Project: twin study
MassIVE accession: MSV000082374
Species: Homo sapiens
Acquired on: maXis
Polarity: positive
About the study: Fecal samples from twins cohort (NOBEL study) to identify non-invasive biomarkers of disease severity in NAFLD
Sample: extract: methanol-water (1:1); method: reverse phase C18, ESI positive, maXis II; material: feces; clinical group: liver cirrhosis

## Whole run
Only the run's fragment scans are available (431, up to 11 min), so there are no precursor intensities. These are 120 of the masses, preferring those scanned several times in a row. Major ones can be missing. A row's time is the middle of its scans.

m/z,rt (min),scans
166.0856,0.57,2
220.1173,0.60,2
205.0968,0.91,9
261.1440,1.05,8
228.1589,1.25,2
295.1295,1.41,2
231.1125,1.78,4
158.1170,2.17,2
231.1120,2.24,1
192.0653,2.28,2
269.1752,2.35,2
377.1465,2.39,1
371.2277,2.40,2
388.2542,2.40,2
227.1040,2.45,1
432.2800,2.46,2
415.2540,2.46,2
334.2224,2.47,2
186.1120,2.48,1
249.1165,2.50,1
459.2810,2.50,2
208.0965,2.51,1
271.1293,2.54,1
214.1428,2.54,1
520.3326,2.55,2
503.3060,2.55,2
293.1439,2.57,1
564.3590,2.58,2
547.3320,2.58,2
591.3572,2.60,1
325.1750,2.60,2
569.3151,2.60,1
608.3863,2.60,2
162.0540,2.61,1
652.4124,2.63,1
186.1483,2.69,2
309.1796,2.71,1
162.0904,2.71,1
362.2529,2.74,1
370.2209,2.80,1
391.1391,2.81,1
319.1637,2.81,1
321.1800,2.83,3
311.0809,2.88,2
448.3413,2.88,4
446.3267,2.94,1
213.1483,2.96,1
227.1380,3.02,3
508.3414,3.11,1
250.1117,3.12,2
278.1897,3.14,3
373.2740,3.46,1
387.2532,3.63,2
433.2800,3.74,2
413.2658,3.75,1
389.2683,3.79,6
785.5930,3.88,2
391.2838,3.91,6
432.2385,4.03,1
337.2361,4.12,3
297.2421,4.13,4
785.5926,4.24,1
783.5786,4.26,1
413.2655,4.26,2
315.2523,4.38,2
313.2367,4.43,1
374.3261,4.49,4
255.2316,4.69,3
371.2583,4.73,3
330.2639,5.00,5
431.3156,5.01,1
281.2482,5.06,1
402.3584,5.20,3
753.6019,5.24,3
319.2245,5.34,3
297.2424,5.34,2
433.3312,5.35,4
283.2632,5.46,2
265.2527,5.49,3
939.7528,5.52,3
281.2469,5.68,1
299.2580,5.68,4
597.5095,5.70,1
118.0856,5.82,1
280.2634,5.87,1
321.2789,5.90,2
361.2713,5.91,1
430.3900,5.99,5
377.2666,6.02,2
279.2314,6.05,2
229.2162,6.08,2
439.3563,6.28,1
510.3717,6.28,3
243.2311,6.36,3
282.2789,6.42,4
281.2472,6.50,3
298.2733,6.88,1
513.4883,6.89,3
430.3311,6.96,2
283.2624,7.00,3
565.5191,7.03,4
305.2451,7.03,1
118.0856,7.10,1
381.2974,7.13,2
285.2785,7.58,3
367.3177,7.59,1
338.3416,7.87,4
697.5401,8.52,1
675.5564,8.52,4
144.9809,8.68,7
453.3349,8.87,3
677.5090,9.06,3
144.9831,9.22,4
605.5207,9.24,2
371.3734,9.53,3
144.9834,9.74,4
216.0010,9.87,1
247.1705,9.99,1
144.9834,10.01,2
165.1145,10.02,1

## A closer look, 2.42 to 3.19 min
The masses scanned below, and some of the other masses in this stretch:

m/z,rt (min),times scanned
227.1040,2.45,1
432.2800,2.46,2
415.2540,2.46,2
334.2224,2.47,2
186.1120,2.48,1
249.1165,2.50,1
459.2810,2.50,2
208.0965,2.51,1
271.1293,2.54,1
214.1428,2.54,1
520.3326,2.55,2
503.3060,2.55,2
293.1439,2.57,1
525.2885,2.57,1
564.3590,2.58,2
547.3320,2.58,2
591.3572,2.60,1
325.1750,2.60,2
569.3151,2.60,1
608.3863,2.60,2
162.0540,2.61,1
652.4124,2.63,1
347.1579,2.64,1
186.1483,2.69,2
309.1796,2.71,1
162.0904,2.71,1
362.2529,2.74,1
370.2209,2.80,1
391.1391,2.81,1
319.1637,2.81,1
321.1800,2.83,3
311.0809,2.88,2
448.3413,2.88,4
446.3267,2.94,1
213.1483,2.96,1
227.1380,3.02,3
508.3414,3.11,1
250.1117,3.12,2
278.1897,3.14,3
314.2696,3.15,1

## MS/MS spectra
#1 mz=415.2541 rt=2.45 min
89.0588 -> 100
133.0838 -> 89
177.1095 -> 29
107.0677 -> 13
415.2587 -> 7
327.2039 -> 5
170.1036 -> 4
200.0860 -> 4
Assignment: Composition C18H39O10+; not identified further. This scan alone may not settle the call. Much of the strong signal is not assigned to this ion.

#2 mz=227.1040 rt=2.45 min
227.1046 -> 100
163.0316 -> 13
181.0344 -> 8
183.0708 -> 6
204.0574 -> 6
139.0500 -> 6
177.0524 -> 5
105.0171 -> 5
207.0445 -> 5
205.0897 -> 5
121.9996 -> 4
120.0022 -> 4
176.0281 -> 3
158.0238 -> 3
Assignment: Composition C13H16NaO2+; not identified further. Another ion of the same compound would help confirm this.

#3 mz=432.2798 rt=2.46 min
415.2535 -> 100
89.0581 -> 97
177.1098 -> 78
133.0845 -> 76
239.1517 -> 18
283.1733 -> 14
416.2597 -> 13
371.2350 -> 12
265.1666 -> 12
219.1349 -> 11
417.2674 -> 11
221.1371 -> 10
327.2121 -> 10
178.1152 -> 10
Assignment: Composition C18H42NO10+; not identified further. Another ion of the same compound would help confirm this. Much of the strong signal is not assigned to this ion.

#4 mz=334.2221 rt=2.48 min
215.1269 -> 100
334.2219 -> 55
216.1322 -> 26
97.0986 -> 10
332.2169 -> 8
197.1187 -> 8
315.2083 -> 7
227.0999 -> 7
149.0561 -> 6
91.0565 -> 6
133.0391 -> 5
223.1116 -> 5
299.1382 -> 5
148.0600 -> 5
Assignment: Formula candidates: C16H32NO6+, score 0.10.

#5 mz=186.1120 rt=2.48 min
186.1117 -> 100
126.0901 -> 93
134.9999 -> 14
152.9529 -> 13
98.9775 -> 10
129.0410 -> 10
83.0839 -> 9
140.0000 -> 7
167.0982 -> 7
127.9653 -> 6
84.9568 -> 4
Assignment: Ion C9H16NO3+, likely [M+H]+ of C9H15NO3; structure open. (p = 0.86).
Assigned peaks:
126.0901 C7H12NO+ loss of C2H4O2
186.1117 C9H16NO3+ precursor

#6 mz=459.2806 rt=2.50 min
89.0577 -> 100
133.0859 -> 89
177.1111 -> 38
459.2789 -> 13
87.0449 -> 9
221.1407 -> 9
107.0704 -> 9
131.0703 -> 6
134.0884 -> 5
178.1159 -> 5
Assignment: Composition C20H43O11+; not identified further. This scan alone may not settle the call. (p = 0.97).
Assigned peaks:
107.0704 C4H11O3+
131.0703 C6H11O3+
133.0859 C6H13O3+
177.1111 C8H17O4+
459.2789 C20H43O11+ precursor

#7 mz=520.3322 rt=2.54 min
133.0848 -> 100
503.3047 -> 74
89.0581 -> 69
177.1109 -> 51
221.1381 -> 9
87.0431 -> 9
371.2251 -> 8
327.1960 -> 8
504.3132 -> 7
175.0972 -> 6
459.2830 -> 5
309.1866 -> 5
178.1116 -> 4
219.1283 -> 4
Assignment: Likely undecaethylene glycol, OCCOCCOCCOCCOCCOCCOCCOCCOCCOCCOCCO (C22H46O12, [M+NH4]+). (p = 0.83). Class: Organooxygen compounds.
Structure candidates for C22H46O12 [M+NH4]+, most likely first:
undecaethylene glycol, OCCOCCOCCOCCOCCOCCOCCOCCOCCOCCOCCO 0.83
something else 0.17
Assigned peaks:
87.0431 C4H7O2+
133.0848 C6H13O3+ (piece *CCOCCOCCO)
177.1109 C8H17O4+ (piece *CCOCCOCCOCCO)
221.1381 C10H21O5+ (piece *CCOCCOCCOCCOCCO)
371.2251 C16H35O9+ (piece *OCCOCCOCCOCCOCCOCCOCCOCCO)
503.3047 C22H47O12+ loss of NH3

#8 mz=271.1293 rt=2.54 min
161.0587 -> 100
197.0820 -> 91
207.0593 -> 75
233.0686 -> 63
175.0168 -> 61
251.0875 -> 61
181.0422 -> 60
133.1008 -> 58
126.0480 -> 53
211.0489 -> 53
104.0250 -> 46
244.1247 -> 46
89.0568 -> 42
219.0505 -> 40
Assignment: Fragments with one fitting formula: 133.1008 C10H13+.

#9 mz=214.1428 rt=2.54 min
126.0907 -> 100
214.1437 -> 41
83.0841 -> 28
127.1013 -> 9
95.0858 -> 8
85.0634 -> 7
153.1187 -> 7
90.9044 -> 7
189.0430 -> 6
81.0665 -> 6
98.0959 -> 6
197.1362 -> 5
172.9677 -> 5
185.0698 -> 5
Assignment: Composition C11H20NO3+; not identified further. (p = 0.90).
Assigned peaks:
95.0858 C7H11+ loss of C4H9NO3
98.0959 C6H12N+ loss of C5H8O3
126.0907 C7H12NO+ loss of C4H8O2
214.1437 C11H20NO3+ precursor

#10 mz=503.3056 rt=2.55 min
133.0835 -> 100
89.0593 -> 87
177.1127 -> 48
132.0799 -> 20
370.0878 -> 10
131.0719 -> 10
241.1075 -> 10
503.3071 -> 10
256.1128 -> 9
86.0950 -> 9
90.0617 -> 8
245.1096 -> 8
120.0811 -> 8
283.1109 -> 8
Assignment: Appears at about the same time as scan 7, and the two masses fit one molecule, C22H46O12, as [M+NH4]+ there and [M+H]+ here. So this ion is probably C22H47O12+.

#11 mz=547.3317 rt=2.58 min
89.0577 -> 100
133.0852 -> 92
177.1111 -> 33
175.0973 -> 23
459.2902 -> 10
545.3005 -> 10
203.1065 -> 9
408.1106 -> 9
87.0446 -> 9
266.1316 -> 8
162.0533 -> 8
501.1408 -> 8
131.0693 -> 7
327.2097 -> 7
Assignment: Ion formula probably C24H51O13+. This scan alone may not settle the call.

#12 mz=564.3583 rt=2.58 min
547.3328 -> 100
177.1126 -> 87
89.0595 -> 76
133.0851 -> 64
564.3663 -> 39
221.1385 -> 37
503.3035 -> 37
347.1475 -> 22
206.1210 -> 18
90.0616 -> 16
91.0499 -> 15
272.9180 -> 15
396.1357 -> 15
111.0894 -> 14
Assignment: Likely dodecaethylene glycol, OCCOCCOCCOCCOCCOCCOCCOCCOCCOCCOCCOCCO (C24H50O13, [M+NH4]+). (p = 0.81). Class: Organooxygen compounds.
Structure candidates for C24H50O13 [M+NH4]+, most likely first:
dodecaethylene glycol, OCCOCCOCCOCCOCCOCCOCCOCCOCCOCCOCCOCCO 0.81
COC(COCCOCCOCCOCCOCCOCCOCCOCCOCCOCCO)OC 0.06
something else 0.13
Assigned peaks:
89.0595 C4H9O2+ (piece *CCOCCO)
133.0851 C6H13O3+ (piece *CCOCCOCCO)
177.1126 C8H17O4+ (piece *CCOCCOCCOCCO)
221.1385 C10H21O5+ (piece *CCOCCOCCOCCOCCO)
503.3035 C22H47O12+ (piece *OCCOCCOCCOCCOCCOCCOCCOCCOCCOCCOCCO)
547.3328 C24H51O13+ loss of NH3

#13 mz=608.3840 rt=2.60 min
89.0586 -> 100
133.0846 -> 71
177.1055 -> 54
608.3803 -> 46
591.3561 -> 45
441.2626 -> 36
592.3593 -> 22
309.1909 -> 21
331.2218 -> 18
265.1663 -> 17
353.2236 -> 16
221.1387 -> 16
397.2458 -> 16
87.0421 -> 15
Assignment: Likely HO-PEG13-OH, OCCOCCOCCOCCOCCOCCOCCOCCOCCOCCOCCOCCOCCO (C26H54O14, [M+NH4]+). (p = 0.85). Class: Organooxygen compounds.
Structure candidates for C26H54O14 [M+NH4]+, most likely first:
HO-PEG13-OH, OCCOCCOCCOCCOCCOCCOCCOCCOCCOCCOCCOCCOCCO 0.85
something else 0.15
Assigned peaks:
89.0586 C4H9O2+ (piece *CCOCCO)
133.0846 C6H13O3+ (piece *CCOCCOCCO)
221.1387 C10H21O5+ (piece *CCOCCOCCOCCOCCO)
265.1663 C15H23NO3+•
309.1909 C14H29O7+ (piece *CCOCCOCCOCCOCCOCCOCCO)
591.3561 C26H55O14+ loss of NH3
608.3803 C26H58NO14+ precursor

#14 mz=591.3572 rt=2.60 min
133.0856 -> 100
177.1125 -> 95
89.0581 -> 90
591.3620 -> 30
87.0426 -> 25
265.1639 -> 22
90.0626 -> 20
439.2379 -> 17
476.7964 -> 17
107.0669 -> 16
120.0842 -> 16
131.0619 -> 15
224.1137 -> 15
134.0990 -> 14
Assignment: Elutes with scan 13, and together they fit one molecule, C26H54O14, as [M+NH4]+ there and [M+H]+ here. Likely HO-PEG13-OH, OCCOCCOCCOCCOCCOCCOCCOCCOCCOCCOCCOCCOCCO (C26H54O14, [M+H]+). Much of the strong signal is not assigned to this ion.

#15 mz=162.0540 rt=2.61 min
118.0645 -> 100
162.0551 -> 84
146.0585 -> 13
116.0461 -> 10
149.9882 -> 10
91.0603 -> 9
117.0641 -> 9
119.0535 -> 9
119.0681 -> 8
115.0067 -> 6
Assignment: Ion C9H8NO2+, likely [M+H]+ of C9H7NO2; structure open. This scan alone may not settle the call. (p = 0.88).
Assigned peaks:
118.0645 C8H8N+ loss of CO2
162.0551 C9H8NO2+ precursor

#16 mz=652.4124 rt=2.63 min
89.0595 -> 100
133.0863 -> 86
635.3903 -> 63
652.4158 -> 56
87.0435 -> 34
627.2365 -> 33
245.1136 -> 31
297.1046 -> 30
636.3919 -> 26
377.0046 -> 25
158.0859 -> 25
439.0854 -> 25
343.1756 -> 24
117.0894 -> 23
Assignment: Fragments with one fitting formula: 133.0863 C6H13O3+, 89.0595 C4H9O2+, 87.0435 C4H7O2+.

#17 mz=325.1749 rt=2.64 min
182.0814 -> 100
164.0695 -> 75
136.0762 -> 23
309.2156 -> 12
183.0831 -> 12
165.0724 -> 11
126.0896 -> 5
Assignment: Ion formula probably C16H25N2O5+. This scan alone may not settle the call. (p = 0.71).
Assigned peaks:
136.0762 C8H10NO+ loss of C8H15NO4
164.0695 C9H10NO2+ loss of C7H15NO3
182.0814 C9H12NO3+ loss of C7H13NO2

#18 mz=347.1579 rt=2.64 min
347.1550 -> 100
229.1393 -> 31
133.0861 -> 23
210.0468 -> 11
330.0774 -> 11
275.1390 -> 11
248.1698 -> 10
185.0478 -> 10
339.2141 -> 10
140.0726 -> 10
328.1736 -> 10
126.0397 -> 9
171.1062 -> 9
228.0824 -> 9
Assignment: Fragments with one fitting formula: 133.0861 C6H13O3+.

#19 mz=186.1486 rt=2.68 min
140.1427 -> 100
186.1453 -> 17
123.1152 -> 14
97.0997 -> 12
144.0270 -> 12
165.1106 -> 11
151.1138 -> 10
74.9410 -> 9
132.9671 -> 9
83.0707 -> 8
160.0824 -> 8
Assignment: Ion C10H20NO2+, likely [M+H]+ of C10H19NO2; structure open. (p = 0.91). Class: Carboxylic acids and derivatives.
Assigned peaks:
140.1427 C9H18N+ loss of CH2O2

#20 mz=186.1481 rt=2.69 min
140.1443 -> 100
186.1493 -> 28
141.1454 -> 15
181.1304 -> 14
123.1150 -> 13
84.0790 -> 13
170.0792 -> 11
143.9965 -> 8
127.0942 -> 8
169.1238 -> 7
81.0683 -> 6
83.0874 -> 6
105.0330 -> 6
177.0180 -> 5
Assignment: Composition C10H20NO2+; not identified further. This scan alone may not settle the call.

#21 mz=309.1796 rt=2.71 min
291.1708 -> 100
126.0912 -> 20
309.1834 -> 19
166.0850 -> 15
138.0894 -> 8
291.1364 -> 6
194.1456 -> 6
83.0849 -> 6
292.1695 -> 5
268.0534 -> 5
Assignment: Ion formula probably C16H25N2O4+. (p = 0.89).
Assigned peaks:
83.0849 C6H11+
126.0912 C7H12NO+ loss of C9H13NO3
166.0850 C9H12NO2+ loss of C7H13NO2
291.1708 C16H23N2O3+ loss of H2O
309.1834 C16H25N2O4+ precursor

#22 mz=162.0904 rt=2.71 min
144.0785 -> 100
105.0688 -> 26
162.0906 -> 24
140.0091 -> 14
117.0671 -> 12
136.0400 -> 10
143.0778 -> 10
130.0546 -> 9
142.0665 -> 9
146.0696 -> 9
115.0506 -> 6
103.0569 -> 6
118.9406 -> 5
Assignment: Ion formula probably C10H12NO+. This spectrum alone may not be enough to confirm it.

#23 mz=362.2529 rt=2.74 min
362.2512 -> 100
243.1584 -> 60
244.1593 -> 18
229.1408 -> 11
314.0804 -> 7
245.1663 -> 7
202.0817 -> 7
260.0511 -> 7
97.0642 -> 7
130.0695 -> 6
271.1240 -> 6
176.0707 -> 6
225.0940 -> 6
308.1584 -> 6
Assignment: Formula candidates: C18H36NO6+, score 0.14.

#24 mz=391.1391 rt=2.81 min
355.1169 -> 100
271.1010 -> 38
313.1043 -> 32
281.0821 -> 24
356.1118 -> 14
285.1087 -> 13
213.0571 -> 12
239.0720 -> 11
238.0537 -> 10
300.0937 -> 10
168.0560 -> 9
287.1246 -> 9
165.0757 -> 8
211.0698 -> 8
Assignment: Ion C20H23O8+, likely [M+H]+ of C20H22O8; structure open. This scan alone may not settle the call. (p = 0.74).
Assigned peaks:
165.0757 C6H13O5+
313.1043 C18H17O5+ loss of C2H6O3
355.1169 C20H19O6+ loss of 2 H2O

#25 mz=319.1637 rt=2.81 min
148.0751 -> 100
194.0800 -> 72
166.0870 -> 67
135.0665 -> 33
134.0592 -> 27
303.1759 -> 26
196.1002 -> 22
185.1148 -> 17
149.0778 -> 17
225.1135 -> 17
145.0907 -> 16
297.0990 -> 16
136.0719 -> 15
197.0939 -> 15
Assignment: Ion C17H23N2O4+, likely [M+H]+ of C17H22N2O4; structure open. This scan alone may not settle the call. (p = 0.76).
Structure candidates for C17H22N2O4 [M+H]+, most likely first:
CCc1c(Cc2[nH]c(C(=O)O)c(C)c2CC)[nH]c(C(=O)O)c1C 0.15
something else 0.85
Assigned peaks:
134.0592 C8H8NO+ loss of C9H15NO3
135.0665 C8H9NO+•
148.0751 C9H10NO+ loss of C8H13NO3
194.0800 C10H12NO3+ loss of C7H11NO
225.1135 C15H15NO+•

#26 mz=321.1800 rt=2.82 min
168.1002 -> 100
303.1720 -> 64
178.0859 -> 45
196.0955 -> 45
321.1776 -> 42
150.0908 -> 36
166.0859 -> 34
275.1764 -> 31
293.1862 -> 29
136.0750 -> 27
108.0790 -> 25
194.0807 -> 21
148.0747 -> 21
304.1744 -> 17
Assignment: Ion C17H25N2O4+, likely [M+H]+ of C17H24N2O4; structure open. (p = 0.88).
Assigned peaks:
136.0750 C8H10NO+ loss of C9H15NO3
148.0747 C9H10NO+ loss of C8H15NO3
150.0908 C9H12NO+ loss of C8H13NO3
166.0859 C9H12NO2+ loss of C8H13NO2
168.1002 C9H14NO2+ loss of C8H11NO2
178.0859 C10H12NO2+ loss of C7H13NO2
194.0807 C10H12NO3+ loss of C7H13NO
196.0955 C10H14NO3+ loss of C7H11NO
293.1862 C16H25N2O3+ loss of CO
321.1776 C17H25N2O4+ precursor

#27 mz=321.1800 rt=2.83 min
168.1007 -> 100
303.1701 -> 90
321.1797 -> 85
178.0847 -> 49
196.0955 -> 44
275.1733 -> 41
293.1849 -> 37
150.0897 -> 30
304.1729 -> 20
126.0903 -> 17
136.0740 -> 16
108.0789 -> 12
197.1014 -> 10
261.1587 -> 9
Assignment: Ion C17H25N2O4+, likely [M+H]+ of C17H24N2O4; structure open. (p = 0.90).
Assigned peaks:
126.0903 C7H12NO+ loss of C10H13NO3
168.1007 C9H14NO2+ loss of C8H11NO2
178.0847 C10H12NO2+ loss of C7H13NO2
196.0955 C10H14NO3+ loss of C7H11NO
261.1587 C15H21N2O2+ loss of C2H4O2
275.1733 C16H23N2O2+ loss of CH2O2
293.1849 C16H25N2O3+ loss of CO
303.1701 C17H23N2O3+ loss of H2O
321.1797 C17H25N2O4+ precursor

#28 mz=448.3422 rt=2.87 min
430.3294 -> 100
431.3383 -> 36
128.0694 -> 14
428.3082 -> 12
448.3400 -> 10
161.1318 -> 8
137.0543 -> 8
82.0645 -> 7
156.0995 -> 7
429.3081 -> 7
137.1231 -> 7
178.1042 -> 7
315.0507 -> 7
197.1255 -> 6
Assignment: Composition C27H46NO4+; not identified further. (p = 0.98). Class: Steroids and steroid derivatives.
Assigned peaks:
82.0645 C5H8N+
128.0694 C6H10NO2+
161.1318 C12H17+
430.3294 C27H44NO3+ loss of H2O
431.3383 C27H45NO3+•
448.3400 C27H46NO4+ precursor

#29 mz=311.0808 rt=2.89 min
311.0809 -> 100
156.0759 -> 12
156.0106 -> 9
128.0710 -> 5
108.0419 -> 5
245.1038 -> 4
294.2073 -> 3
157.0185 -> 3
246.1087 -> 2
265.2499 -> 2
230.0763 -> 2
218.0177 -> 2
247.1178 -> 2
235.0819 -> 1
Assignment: Likely Sulfadimethoxine, COc1cc(NS(=O)(=O)c2ccc(N)cc2)nc(OC)n1 (C12H14N4O4S, [M+H]+). (p = 0.75). Class: Benzene and substituted derivatives.
Structure candidates for C12H14N4O4S [M+H]+, most likely first:
Sulfadimethoxine, COc1cc(NS(=O)(=O)c2ccc(N)cc2)nc(OC)n1 0.75
sulphamoprine, COc1cc(OC)nc(NS(=O)(=O)c2ccc(N)cc2)n1 0.12
Sulfadoxine, COc1ncnc(NS(=O)(=O)c2ccc(N)cc2)c1OC 0.09
something else 0.04
Assigned peaks:
128.0710 C6H10NO2+ loss of C6H5N3O2S
156.0106 C6H6NO2S+ (piece *S(=O)(=O)c1ccc(N)cc1)
156.0759 C6H10N3O2+ (piece *Nc1cc(OC)nc(OC)n1)
157.0185 C6H7NO2S+•
235.0819 C10H11N4O3+ loss of C2H4OS
245.1038 C12H13N4O2+ loss of H2O2S
246.1087 C12H14N4O2+•
247.1178 C12H15N4O2+ loss of O2S
311.0809 C12H15N4O4S+ precursor

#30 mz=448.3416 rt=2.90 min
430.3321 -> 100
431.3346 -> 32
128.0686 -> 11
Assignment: Composition C27H46NO4+; not identified further. (p = 1.00). Class: Steroids and steroid derivatives.
Assigned peaks:
430.3321 C27H44NO3+ loss of H2O

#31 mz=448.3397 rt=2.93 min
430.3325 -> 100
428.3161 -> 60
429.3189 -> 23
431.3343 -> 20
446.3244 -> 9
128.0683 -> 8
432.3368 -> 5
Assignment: Composition C27H46NO4+; not identified further. This scan alone may not settle the call.

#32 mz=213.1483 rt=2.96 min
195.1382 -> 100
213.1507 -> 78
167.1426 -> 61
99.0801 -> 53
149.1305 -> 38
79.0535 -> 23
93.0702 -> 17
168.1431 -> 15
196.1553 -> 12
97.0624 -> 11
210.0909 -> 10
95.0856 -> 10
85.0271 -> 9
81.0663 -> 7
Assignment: Formula candidates: C12H21O3+, score 0.95. Assuming C12H21O3+: peaks explained: 195.1382 C12H19O2+, 167.1426 C11H19O+, 99.0801 C6H11O+, 95.0856 C7H11+, 93.0702 C7H9+, 85.0271 C4H5O2+, 79.0535 C6H7+. Mass differences fit H2O to 195.1382, CH2O2 to 167.1426.

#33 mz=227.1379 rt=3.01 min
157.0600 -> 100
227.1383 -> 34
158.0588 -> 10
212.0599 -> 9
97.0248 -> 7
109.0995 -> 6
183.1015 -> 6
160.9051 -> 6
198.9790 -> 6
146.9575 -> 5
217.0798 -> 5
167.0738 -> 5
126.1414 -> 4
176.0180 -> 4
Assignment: Ion C11H19N2O3+, likely [M+H]+ of C11H18N2O3; structure open. This scan alone may not settle the call. (p = 0.93).
Structure candidates for C11H18N2O3 [M+H]+, most likely first:
pentobarbital, CCCC(C)C1(CC)C(=O)NC(=O)NC1=O 0.24
5-ethyl-5-pentan-3-yl-1,3-diazinane-2,4,6-trione, CCC(CC)C1(CC)C(=O)NC(=O)NC1=O 0.14
5-ethyl-1-pentan-2-yl-1,3-diazinane-2,4,6-trione, CCCC(C)N1C(=O)NC(=O)C(CC)C1=O 0.05
Amobarbital, CCC1(CCC(C)C)C(=O)N=C(O)NC1=O 0.04
CCC1C(=O)NC(=O)N(C(CC)CC)C1=O (in silico) 0.03
something else 0.50
Assigned peaks:
157.0600 C6H9N2O3+ loss of C5H10
183.1015 C10H15O3+ loss of CH4N2
227.1383 C11H19N2O3+ precursor

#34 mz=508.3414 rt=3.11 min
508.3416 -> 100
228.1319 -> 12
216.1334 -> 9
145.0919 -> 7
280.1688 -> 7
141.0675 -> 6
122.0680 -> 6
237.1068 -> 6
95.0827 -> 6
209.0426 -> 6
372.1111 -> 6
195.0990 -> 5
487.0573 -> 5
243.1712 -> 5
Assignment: Ion formula probably C30H47NNaO4+. Another ion of the same compound would help confirm this.

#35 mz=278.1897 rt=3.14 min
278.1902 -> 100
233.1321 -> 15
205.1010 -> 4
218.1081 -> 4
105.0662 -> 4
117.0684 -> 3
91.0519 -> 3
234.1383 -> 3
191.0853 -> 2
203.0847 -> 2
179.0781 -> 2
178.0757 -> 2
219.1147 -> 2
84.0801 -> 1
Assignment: Composition C20H24N+; not identified further. (p = 1.00). Class: Dibenzocycloheptenes.
Assigned peaks:
84.0801 C5H10N+ loss of C15H14
191.0853 C15H11+ loss of C5H13N
205.1010 C16H13+ loss of C4H11N
218.1081 C17H14+•
219.1147 C17H15+ loss of C3H9N
233.1321 C18H17+ loss of C2H7N
278.1902 C20H24N+ precursor

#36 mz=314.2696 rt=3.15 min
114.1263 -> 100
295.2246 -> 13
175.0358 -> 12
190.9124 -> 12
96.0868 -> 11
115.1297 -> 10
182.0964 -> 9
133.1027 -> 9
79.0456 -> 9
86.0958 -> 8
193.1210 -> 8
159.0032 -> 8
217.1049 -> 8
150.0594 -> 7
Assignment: Composition C18H36NO3+; not identified further. (p = 0.93).
Assigned peaks:
86.0958 C5H12N+
114.1263 C7H16N+

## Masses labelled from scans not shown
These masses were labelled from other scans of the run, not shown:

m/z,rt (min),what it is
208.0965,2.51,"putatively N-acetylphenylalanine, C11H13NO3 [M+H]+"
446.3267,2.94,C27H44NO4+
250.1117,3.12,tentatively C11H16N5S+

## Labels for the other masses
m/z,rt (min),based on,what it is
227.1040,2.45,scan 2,probably C13H16NaO2+
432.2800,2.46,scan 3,probably C18H42NO10+ (the spectrum may be mixed)
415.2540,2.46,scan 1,"probably C18H39O10+ (the spectrum may be mixed), in a PEG-type series, so probably a contaminant"
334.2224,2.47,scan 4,unknown
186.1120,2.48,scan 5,probably C9H15NO3 [M+H]+
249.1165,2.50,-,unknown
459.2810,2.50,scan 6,"probably C20H43O11+, in a PEG-type series, so probably a contaminant"
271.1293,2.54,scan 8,unknown
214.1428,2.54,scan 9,C11H20NO3+
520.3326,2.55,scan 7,"likely undecaethylene glycol, C22H46O12 [M+NH4]+, usually a lab contaminant"
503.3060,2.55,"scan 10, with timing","probably [M+H]+ of the molecule that gives 520.3326 (likely undecaethylene glycol), usually a lab contaminant"
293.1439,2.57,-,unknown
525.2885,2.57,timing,"probably [M+Na]+ of the molecule that gives 520.3326 (likely undecaethylene glycol), usually a lab contaminant"
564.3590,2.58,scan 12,"likely dodecaethylene glycol, C24H50O13 [M+NH4]+, usually a lab contaminant"
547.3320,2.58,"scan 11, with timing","probably [M+H]+ of the molecule that gives 564.3590 (likely dodecaethylene glycol), usually a lab contaminant"
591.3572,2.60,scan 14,"likely HO-PEG13-OH, C26H54O14 [M+H]+ (the spectrum may be mixed), usually a lab contaminant"
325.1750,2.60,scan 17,tentatively C16H25N2O5+
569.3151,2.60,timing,"probably [M+Na]+ of the molecule that gives 564.3590 (likely dodecaethylene glycol), usually a lab contaminant"
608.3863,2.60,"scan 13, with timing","probably [M+NH4]+ of the molecule that gives 591.3572 (likely HO-PEG13-OH), usually a lab contaminant"
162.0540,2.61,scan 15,probably C9H7NO2 [M+H]+
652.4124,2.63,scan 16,unknown
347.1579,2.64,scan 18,unknown
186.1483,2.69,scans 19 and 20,probably C10H19NO2 [M+H]+
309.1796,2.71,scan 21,tentatively C16H25N2O4+
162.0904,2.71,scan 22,tentatively C10H12NO+
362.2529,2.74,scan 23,unknown
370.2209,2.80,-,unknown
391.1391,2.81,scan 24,probably C20H22O8 [M+H]+
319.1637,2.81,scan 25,probably C17H22N2O4 [M+H]+
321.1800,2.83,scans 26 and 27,probably C17H24N2O4 [M+H]+
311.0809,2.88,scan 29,"likely Sulfadimethoxine, C12H14N4O4S [M+H]+, often an added standard"
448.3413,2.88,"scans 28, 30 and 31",C27H46NO4+
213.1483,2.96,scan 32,unknown
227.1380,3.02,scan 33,probably C11H18N2O3 [M+H]+
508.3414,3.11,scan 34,tentatively C30H47NNaO4+
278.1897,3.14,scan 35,C20H24N+
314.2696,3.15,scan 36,C18H36NO3+

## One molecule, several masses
- At 2.55 min, 3 masses probably come from one molecule, likely undecaethylene glycol (C22H46O12), usually a lab contaminant: 520.3326 [M+NH4]+, 503.3060 [M+H]+ and 525.2885 [M+Na]+.
- At 2.58 min, 3 masses probably come from one molecule, likely dodecaethylene glycol (C24H50O13), usually a lab contaminant: 564.3590 [M+NH4]+, 547.3320 [M+H]+ and 569.3151 [M+Na]+.
- At 2.60 min, 2 masses probably come from one molecule, likely HO-PEG13-OH (C26H54O14), usually a lab contaminant: 591.3572 [M+H]+ and 608.3863 [M+NH4]+.